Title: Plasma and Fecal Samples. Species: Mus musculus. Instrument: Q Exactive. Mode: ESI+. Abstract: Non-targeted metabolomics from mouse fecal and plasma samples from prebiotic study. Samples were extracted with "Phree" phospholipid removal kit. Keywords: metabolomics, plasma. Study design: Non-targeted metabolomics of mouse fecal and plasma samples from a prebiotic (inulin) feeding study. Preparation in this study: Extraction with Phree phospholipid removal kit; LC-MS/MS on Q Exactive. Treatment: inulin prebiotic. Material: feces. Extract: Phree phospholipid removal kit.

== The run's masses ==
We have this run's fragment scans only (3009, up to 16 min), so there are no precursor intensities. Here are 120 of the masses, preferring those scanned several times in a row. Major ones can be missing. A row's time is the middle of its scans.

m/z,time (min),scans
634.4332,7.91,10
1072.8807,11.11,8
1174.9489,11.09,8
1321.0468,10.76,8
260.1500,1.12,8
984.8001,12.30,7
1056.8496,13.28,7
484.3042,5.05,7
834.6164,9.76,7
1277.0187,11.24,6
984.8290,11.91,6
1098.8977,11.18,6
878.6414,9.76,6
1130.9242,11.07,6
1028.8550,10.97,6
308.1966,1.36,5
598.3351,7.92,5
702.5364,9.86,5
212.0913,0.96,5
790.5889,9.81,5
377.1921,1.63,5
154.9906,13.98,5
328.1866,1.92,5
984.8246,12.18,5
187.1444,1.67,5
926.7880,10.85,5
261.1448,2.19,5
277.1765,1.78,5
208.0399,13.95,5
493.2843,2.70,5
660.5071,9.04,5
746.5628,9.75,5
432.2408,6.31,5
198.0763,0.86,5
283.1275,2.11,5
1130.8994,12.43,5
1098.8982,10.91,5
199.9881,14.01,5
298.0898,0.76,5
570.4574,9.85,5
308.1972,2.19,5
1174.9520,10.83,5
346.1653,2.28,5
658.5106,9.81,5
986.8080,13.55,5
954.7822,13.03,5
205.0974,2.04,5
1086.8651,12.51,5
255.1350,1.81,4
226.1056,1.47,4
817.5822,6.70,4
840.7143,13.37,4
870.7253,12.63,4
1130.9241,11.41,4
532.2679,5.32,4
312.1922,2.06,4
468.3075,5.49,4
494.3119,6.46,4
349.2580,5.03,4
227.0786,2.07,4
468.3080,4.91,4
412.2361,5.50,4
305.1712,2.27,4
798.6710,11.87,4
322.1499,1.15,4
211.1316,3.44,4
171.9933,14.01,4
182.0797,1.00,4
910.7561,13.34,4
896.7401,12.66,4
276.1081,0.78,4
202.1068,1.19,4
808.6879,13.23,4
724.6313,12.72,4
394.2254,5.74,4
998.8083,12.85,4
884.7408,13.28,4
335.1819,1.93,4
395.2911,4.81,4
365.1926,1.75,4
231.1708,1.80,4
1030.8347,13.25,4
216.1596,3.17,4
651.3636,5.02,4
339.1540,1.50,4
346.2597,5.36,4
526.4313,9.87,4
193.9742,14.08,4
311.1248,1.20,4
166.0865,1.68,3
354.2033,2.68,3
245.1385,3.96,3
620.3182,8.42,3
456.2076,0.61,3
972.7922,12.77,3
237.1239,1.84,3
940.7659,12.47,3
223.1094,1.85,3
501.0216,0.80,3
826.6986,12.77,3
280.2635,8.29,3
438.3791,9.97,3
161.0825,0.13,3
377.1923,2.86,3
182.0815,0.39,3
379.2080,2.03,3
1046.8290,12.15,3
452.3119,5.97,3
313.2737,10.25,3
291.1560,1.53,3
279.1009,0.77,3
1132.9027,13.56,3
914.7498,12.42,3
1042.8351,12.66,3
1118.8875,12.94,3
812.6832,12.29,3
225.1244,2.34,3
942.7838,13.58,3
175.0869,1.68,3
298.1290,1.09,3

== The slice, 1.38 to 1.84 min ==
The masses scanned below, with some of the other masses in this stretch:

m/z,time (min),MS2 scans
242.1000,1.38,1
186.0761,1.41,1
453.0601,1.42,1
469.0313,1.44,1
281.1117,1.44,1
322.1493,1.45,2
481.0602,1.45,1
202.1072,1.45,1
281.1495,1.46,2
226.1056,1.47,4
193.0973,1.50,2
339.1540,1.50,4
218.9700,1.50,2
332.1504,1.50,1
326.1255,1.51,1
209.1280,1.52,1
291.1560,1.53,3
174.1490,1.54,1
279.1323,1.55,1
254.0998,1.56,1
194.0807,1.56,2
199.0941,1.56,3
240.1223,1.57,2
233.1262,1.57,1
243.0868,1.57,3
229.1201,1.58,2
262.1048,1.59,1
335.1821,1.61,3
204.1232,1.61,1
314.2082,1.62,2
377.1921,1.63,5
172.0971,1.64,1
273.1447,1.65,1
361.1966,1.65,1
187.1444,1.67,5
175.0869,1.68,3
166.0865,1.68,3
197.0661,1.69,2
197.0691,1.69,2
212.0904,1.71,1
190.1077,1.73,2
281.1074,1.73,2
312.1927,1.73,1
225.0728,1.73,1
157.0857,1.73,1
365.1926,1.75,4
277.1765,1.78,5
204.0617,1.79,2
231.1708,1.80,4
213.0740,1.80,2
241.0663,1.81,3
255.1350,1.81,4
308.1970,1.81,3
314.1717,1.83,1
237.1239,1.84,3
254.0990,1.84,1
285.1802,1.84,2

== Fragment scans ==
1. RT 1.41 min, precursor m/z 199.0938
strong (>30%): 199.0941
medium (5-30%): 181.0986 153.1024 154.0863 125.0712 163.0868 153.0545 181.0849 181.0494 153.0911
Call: By mass alone: 125.0712 C6H9N2O+.

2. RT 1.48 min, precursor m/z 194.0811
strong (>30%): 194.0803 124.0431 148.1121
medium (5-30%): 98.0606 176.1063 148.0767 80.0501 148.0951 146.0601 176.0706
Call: C10H12NO3+; most likely C10H11NO3 as [M+H]+. No structure assigned.
Peak formulas, by exact mass:
- 194.0803: C10H12NO3+ (precursor)
- 176.0706: C10H10NO2+ (H2O lost)
- 148.0767: C9H10NO+ (CH2O2 lost)
- 146.0601: C9H8NO+ (CH4O2 lost)
- 98.0606: C5H8NO+ (C5H4O2 lost)
- 80.0501: C5H6N+

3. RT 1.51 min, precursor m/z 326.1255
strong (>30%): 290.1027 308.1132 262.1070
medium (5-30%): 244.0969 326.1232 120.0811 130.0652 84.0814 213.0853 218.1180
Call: By mass alone: 130.0652 C9H8N+, 120.0811 C8H10N+, 84.0814 C5H10N+. Commonly read as 130.0652 (indole methylene), 120.0811 (phenylalanine immonium), 84.0814 (lysine or pipecolate immonium), though other structures fit.

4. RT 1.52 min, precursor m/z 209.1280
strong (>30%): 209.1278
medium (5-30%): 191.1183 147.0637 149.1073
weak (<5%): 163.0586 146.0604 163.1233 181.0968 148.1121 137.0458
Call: Ion formula probably C11H17N2O2+. The call may need more than this one scan.
Peak formulas, by exact mass:
- 209.1278: C11H17N2O2+ (precursor)
- 191.1183: C11H15N2O+ (H2O lost)
- 181.0968: C9H13N2O2+ (C2H4 lost)
- 163.1233: C10H15N2+ (CH2O2 lost)
- 149.1073: C9H13N2+ (C2H4O2 lost)
- 148.1121: C10H14N+ (CH3NO2 lost)
- 146.0604: C9H8NO+

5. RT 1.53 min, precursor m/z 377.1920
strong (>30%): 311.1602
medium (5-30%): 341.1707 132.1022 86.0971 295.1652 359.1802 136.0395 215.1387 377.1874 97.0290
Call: Ion formula probably C16H29N2O8+.
Peak formulas, by exact mass:
- 359.1802: C16H27N2O7+ (H2O lost)
- 341.1707: C16H25N2O6+ (2 H2O lost)
- 311.1602: C15H23N2O5+
- 295.1652: C15H23N2O4+
- 215.1387: C10H19N2O3+
- 136.0395: C7H6NO2+
- 132.1022: C6H14NO2+
- 97.0290: C5H5O2+
- 86.0971: C5H12N+

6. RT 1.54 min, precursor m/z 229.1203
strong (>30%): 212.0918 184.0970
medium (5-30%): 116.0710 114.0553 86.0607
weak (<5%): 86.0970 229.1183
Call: By mass alone: 116.0710 C5H10NO2+, 114.0553 C5H8NO2+, 86.0607 C4H8NO+.

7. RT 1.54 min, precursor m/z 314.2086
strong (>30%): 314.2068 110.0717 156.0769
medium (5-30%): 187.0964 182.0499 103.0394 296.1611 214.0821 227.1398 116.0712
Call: Ion formula probably C15H28N3O4+. The call may need more than this one scan.
Peak formulas, by exact mass:
- 314.2068: C15H28N3O4+ (precursor)
- 227.1398: C11H19N2O3+ (C4H9NO lost)
- 214.0821: C8H12N3O4+
- 187.0964: C9H15O4+
- 156.0769: C6H10N3O2+
- 116.0712: C5H10NO2+
- 110.0717: C5H8N3+
- 103.0394: C4H7O3+

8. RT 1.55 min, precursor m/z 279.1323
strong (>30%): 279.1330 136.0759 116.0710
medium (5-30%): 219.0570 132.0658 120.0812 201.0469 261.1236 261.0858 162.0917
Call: [M+H]+ of C14H18N2O4; a weak lead is tyrosyl-proline, NC(Cc1ccc(O)cc1)C(=O)N1CCCC1C(=O)O or something close to it. Likely class: Carboxylic acids and derivatives.
Peak formulas, by exact mass:
- 279.1330: C14H19N2O4+ (precursor)
- 261.1236: C14H17N2O3+ (H2O lost)
- 162.0917: C10H12NO+
- 136.0759: C8H10NO+
- 132.0658: C5H10NO3+
- 120.0812: C8H10N+
- 116.0710: C5H10NO2+

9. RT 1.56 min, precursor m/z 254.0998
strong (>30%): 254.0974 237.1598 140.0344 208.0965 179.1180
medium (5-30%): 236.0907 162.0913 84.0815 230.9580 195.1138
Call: Mass differences fit H2O to 236.0907. By mass alone: 84.0815 C5H10N+. Commonly read as 84.0815 (lysine or pipecolate immonium), though other structures fit.

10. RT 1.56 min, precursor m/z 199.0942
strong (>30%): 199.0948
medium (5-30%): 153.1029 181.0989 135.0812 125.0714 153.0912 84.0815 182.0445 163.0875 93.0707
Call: By mass alone: 153.1029 C8H13N2O+, 125.0714 C6H9N2O+.

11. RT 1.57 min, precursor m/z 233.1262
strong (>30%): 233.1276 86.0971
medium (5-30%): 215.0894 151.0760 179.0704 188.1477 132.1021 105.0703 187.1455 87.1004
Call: Ion formula probably C11H18N2NaO2+. This ion alone may not settle the call.
Peak formulas, by exact mass:
- 233.1276: C11H18N2NaO2+ (precursor)
- 151.0760: C9H11O2+ (C2H7N2Na lost)
- 132.1021: C6H14NO2+
- 105.0703: C8H9+
- 86.0971: C5H12N+

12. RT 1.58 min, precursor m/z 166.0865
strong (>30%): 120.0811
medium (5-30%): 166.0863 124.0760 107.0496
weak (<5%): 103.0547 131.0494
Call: Putatively Phenylalanine (C9H11NO2, [M+H]+): NC(Cc1ccccc1)C(=O)O.
Peak formulas, by exact mass:
- 166.0863: C9H12NO2+ (precursor)
- 131.0494: C9H7O+ (H2O + NH3 lost)
- 120.0811: C8H10N+ (CH2O2 lost)
- 107.0496: C7H7O+ (C2H5NO lost)
- 103.0547: C8H7+ (CH5NO2 lost)

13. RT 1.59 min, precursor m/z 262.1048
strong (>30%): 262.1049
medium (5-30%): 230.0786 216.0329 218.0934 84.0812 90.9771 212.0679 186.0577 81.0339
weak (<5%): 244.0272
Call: Appears at about the same time as scan 8, and the two masses fit one molecule, C14H18N2O4, as [M+H]+ there and [M+H-NH3]+ here. Going by this scan only: Ion formula probably C12H17NNaO4+.
Peak formulas, by exact mass:
- 262.1049: C12H17NNaO4+ (precursor)
- 230.0786: C11H13NNaO3+ (CH4O lost)
- 84.0812: C5H10N+
- 81.0339: C5H5O+

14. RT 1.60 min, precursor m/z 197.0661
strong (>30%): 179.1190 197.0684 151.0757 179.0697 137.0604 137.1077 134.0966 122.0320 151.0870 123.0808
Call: Not annotated.

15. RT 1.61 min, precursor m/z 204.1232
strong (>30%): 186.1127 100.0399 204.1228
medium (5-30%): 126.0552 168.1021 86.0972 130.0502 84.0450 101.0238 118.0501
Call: Composition C9H18NO4+; not identified further.
Peak formulas, by exact mass:
- 204.1228: C9H18NO4+ (precursor)
- 186.1127: C9H16NO3+ (H2O lost)
- 168.1021: C9H14NO2+ (2 H2O lost)
- 130.0502: C5H8NO3+ (C4H10O lost)
- 126.0552: C6H8NO2+
- 118.0501: C4H8NO3+ (C5H10O lost)
- 101.0238: C4H5O3+
- 100.0399: C4H6NO2+
- 86.0972: C5H12N+
- 84.0450: C4H6NO+

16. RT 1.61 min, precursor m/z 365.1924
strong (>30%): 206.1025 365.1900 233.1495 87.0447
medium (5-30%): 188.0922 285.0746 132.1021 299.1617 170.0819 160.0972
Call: Mass differences fit C5H8O4 to 233.1495. Tentative formulas, best first: C15H29N2O8+, score 0.83. If right, neutral C15H28N2O8, [M+H]+. If C15H29N2O8+: assigned ions: 299.1617 C14H23N2O5+, 233.1495 C10H21N2O4+, 206.1025 C8H16NO5+, 188.0922 C8H14NO4+, 170.0819 C8H12NO3+, 160.0972 C7H14NO3+, 132.1021 C6H14NO2+, 87.0447 C4H7O2+.

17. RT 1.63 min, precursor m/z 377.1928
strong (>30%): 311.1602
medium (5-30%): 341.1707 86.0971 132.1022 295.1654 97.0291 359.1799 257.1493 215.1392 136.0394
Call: Ion formula probably C16H29N2O8+. Likely class: Carboxylic acids and derivatives.
Peak formulas, by exact mass:
- 341.1707: C16H25N2O6+ (2 H2O lost)
- 311.1602: C15H23N2O5+
- 295.1654: C15H23N2O4+
- 257.1493: C12H21N2O4+
- 215.1392: C10H19N2O3+
- 136.0394: C7H6NO2+
- 132.1022: C6H14NO2+
- 97.0291: C5H5O2+
- 86.0971: C5H12N+

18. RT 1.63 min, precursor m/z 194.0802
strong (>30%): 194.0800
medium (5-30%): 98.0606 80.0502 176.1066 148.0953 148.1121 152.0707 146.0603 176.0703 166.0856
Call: Mass differences fit H2O to 176.0703, CO to 166.0856, C2H2O to 152.0707. By mass alone: 98.0606 C5H8NO+, 80.0502 C5H6N+.

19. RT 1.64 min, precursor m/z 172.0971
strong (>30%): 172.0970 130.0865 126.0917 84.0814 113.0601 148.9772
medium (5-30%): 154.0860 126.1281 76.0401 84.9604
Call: Composition C8H14NO3+; not identified further.
Peak formulas, by exact mass:
- 172.0970: C8H14NO3+ (precursor)
- 154.0860: C8H12NO2+ (H2O lost)
- 130.0865: C6H12NO2+ (C2H2O lost)
- 126.0917: C7H12NO+ (CH2O2 lost)
- 113.0601: C6H9O2+ (C2H5NO lost)
- 84.0814: C5H10N+ (C3H4O3 lost)
- 76.0401: C2H6NO2+ (C6H8O lost)

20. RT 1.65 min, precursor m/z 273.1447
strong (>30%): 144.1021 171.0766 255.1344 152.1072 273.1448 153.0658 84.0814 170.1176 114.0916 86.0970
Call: C12H21N2O5+; most likely C12H20N2O5 as [M+H]+. No structure assigned. Likely class: Carboxylic acids and derivatives.
Peak formulas, by exact mass:
- 273.1448: C12H21N2O5+ (precursor)
- 255.1344: C12H19N2O4+ (H2O lost)
- 171.0766: C7H11N2O3+
- 170.1176: C9H16NO2+
- 153.0658: C7H9N2O2+
- 152.1072: C9H14NO+
- 144.1021: C7H14NO2+
- 114.0916: C6H12NO+
- 86.0970: C5H12N+
- 84.0814: C5H10N+

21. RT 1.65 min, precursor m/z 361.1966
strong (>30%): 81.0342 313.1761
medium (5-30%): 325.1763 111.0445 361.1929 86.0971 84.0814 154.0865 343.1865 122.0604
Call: Ion formula probably C17H25N6O3+. This scan alone may not settle the call.
Peak formulas, by exact mass:
- 325.1763: C17H21N6O+ (2 H2O lost)
- 313.1761: C16H21N6O+ (CH4O2 lost)
- 154.0865: C8H12NO2+
- 122.0604: C7H8NO+
- 111.0445: C6H7O2+
- 86.0971: C5H12N+
- 84.0814: C5H10N+
- 81.0342: C5H5O+
Possible structures for C17H24N6O3 [M+H]+ (probability):
- N=C(N)NCCCC(N)C(=O)NC(Cc1c[nH]c2ccccc12)C(=O)O (0.26)
- tryptophylarginine, NC(N)=NCCCC(NC(=O)C(N)Cc1c[nH]c2ccccc12)C(=O)O (0.09)
- none of these (0.65)

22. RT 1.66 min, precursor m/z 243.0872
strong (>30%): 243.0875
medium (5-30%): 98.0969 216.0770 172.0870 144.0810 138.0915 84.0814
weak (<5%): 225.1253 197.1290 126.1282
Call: Ion formula probably C12H11N4O2+.

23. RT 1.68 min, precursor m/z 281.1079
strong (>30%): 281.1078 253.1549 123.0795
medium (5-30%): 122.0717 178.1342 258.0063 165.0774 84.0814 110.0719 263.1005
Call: By mass alone: 84.0814 C5H10N+.

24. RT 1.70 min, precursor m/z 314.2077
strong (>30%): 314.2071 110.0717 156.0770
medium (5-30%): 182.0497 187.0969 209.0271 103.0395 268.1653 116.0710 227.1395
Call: Ion formula probably C15H28N3O4+. This ion alone may not settle the call.
Peak formulas, by exact mass:
- 314.2071: C15H28N3O4+ (precursor)
- 268.1653: C13H22N3O3+ (C2H6O lost)
- 227.1395: C11H19N2O3+ (C4H9NO lost)
- 187.0969: C9H15O4+
- 156.0770: C6H10N3O2+
- 116.0710: C5H10NO2+
- 110.0717: C5H8N3+
- 103.0395: C4H7O3+

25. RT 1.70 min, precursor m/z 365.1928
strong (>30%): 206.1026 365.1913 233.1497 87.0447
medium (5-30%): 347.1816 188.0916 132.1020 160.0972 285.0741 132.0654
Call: C15H29N2O8+; most likely C15H28N2O8 as [M+H]+. No structure assigned.
Peak formulas, by exact mass:
- 365.1913: C15H29N2O8+ (precursor)
- 347.1816: C15H27N2O7+ (H2O lost)
- 233.1497: C10H21N2O4+
- 206.1026: C8H16NO5+
- 188.0916: C8H14NO4+
- 160.0972: C7H14NO3+
- 132.1020: C6H14NO2+
- 132.0654: C5H10NO3+
- 87.0447: C4H7O2+

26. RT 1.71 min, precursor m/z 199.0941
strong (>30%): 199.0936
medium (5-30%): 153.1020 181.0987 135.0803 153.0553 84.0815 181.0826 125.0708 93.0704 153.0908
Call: By mass alone: 153.0553 C8H9O3+.

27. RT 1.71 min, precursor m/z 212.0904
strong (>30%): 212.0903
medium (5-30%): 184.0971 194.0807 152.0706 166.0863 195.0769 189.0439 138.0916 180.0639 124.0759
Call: Mass differences fit H2O to 194.0807, CH4O to 180.0639, CH2O2 to 166.0863, C2H4O2 to 152.0706. By mass alone: 138.0916 C8H12NO+, 124.0759 C7H10NO+.

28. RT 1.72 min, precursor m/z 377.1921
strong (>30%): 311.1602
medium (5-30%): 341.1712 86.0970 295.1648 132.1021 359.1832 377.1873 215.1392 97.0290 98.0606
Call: Ion formula probably C16H29N2O8+.
Peak formulas, by exact mass:
- 359.1832: C16H27N2O7+ (H2O lost)
- 341.1712: C16H25N2O6+ (2 H2O lost)
- 311.1602: C15H23N2O5+
- 295.1648: C15H23N2O4+
- 215.1392: C10H19N2O3+
- 132.1021: C6H14NO2+
- 98.0606: C5H8NO+
- 97.0290: C5H5O2+
- 86.0970: C5H12N+

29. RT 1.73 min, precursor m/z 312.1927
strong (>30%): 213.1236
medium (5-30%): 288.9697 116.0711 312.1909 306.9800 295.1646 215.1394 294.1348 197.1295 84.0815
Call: [M+H]+ of C15H25N3O4; probably Val-pro-pro, CC(C)C(N)C(=O)N1CCCC1C(=O)N1CCCC1C(=O)O or a near isomer.
Peak formulas, by exact mass:
- 312.1909: C15H26N3O4+ (precursor)
- 295.1646: C15H23N2O4+ (NH3 lost)
- 215.1394: C10H19N2O3+ (C5H7NO lost)
- 213.1236: C10H17N2O3+ (C5H9NO lost)
- 197.1295: C10H17N2O2+
- 116.0711: C5H10NO2+
- 84.0815: C5H10N+
Possible structures for C15H25N3O4 [M+H]+ (probability):
- Val-pro-pro, CC(C)C(N)C(=O)N1CCCC1C(=O)N1CCCC1C(=O)O (0.33)
- NCCCCC(=O)N1CCCC1C(=O)N1CCCC1C(=O)O (in silico) (0.04)
- none of these (0.63)

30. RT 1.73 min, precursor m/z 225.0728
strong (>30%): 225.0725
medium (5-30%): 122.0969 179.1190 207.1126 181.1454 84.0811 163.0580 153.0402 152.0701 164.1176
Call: No confident match or formula.

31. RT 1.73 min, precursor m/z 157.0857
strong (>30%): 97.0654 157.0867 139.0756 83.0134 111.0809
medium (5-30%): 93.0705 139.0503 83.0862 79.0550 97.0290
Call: Composition C8H13O3+; not identified further.
Peak formulas, by exact mass:
- 157.0867: C8H13O3+ (precursor)
- 139.0756: C8H11O2+ (H2O lost)
- 111.0809: C7H11O+ (CH2O2 lost)
- 97.0654: C6H9O+ (C2H4O2 lost)
- 97.0290: C5H5O2+ (C3H8O lost)
- 93.0705: C7H9+ (CH2O2 + H2O lost)
- 83.0862: C6H11+ (C2H2O3 lost)
- 83.0134: C4H3O2+ (C4H10O lost)
- 79.0550: C6H7+ (C2H6O3 lost)

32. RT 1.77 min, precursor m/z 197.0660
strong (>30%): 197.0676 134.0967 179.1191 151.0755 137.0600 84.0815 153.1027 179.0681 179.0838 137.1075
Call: No annotation.

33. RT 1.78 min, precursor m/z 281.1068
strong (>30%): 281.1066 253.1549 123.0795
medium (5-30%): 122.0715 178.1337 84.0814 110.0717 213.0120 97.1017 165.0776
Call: Ion formula probably C12H17N4O2S+. This scan alone may not settle the call.
Peak formulas, by exact mass:
- 281.1066: C12H17N4O2S+ (precursor)
- 178.1337: C10H16N3+
- 165.0776: C7H9N4O+
- 123.0795: C6H9N3+•
- 122.0715: C6H8N3+
- 110.0717: C5H8N3+
- 97.1017: C7H13+
- 84.0814: C5H10N+

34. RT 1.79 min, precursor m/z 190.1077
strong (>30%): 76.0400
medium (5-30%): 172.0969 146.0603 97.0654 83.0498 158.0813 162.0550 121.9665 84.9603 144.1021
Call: Composition C8H16NO4+; not identified further. Likely class: Carboxylic acids and derivatives.
Peak formulas, by exact mass:
- 172.0969: C8H14NO3+ (H2O lost)
- 158.0813: C7H12NO3+ (CH4O lost)
- 144.1021: C7H14NO2+ (CH2O2 lost)
- 97.0654: C6H9O+ (C2H7NO3 lost)
- 83.0498: C5H7O+
- 76.0400: C2H6NO2+

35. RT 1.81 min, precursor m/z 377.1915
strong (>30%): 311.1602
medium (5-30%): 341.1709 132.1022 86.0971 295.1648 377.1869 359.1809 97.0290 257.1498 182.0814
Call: Ion formula probably C16H29N2O8+. Likely class: Carboxylic acids and derivatives.
Peak formulas, by exact mass:
- 359.1809: C16H27N2O7+ (H2O lost)
- 341.1709: C16H25N2O6+ (2 H2O lost)
- 311.1602: C15H23N2O5+
- 295.1648: C15H23N2O4+
- 257.1498: C12H21N2O4+
- 182.0814: C9H12NO3+
- 132.1022: C6H14NO2+
- 97.0290: C5H5O2+
- 86.0971: C5H12N+

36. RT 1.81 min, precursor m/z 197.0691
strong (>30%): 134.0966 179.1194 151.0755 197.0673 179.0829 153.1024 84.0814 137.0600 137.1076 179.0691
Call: Composition C10H10N2NaO+; not identified further. This ion alone may not settle the call.

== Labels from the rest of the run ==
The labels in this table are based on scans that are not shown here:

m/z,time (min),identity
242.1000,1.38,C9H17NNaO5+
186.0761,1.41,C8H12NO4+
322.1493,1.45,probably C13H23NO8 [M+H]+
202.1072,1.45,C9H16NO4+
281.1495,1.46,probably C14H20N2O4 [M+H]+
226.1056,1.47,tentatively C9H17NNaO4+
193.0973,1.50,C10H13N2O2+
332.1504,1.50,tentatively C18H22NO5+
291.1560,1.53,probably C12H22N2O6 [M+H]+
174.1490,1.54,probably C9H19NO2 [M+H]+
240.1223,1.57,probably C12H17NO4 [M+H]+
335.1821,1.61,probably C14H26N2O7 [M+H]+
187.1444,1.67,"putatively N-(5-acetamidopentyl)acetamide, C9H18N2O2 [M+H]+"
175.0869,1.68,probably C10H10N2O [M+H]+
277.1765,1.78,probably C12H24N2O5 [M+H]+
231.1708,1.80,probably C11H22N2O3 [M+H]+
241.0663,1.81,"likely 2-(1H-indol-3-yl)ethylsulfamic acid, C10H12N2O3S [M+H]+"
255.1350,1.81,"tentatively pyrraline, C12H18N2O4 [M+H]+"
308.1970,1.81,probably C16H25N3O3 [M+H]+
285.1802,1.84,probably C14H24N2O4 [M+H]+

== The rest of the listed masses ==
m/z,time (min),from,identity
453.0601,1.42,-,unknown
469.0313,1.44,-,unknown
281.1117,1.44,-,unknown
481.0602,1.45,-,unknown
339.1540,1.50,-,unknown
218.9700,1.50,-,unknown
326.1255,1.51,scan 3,unknown
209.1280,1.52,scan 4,tentatively C11H17N2O2+
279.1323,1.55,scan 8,"tentatively tyrosyl-proline or an isomer, C14H18N2O4 [M+H]+"
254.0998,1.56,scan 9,unknown
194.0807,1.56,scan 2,probably C10H11NO3 [M+H]+
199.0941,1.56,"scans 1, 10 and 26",unknown
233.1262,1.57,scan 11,tentatively C11H18N2NaO2+
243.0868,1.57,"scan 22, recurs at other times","tentatively C12H11N4O2+ (perhaps background, or a peak's tail)"
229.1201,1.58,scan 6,unknown
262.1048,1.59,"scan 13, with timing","tentatively C12H17NNaO4+, though it may just be [M+H-NH3]+ of the molecule that gives 279.1323 (tentatively tyrosyl-proline or an isomer)"
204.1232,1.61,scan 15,C9H18NO4+
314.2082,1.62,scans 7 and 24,tentatively C15H28N3O4+
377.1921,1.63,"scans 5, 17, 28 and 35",tentatively C16H29N2O8+
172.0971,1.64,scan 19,C8H14NO3+
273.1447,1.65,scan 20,probably C12H20N2O5 [M+H]+
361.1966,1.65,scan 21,tentatively C17H25N6O3+
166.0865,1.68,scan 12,"putatively Phenylalanine, C9H11NO2 [M+H]+"
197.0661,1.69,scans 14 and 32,unknown
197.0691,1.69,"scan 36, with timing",probably [M+Na]+ of the molecule that gives 175.0869 (C10H10N2O)
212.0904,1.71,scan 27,unknown
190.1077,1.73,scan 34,C8H16NO4+
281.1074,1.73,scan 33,tentatively C12H17N4O2S+
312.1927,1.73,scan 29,"likely Val-pro-pro or an isomer, C15H25N3O4 [M+H]+"
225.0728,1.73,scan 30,unknown
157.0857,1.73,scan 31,C8H13O3+
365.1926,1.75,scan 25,probably C15H28N2O8 [M+H]+
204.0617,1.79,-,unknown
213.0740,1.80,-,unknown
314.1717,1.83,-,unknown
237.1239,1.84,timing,probably [M+H-H2O]+ of the molecule that gives 255.1350 (tentatively pyrraline)
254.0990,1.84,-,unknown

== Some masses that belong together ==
- At 1.68 min, 2 masses probably come from one molecule, C10H10N2O: 175.0869 [M+H]+ and 197.0691 [M+Na]+.
- At 1.81 min, 2 masses probably come from one molecule, tentatively pyrraline (C12H18N2O4): 255.1350 [M+H]+ and 237.1239 [M+H-H2O]+.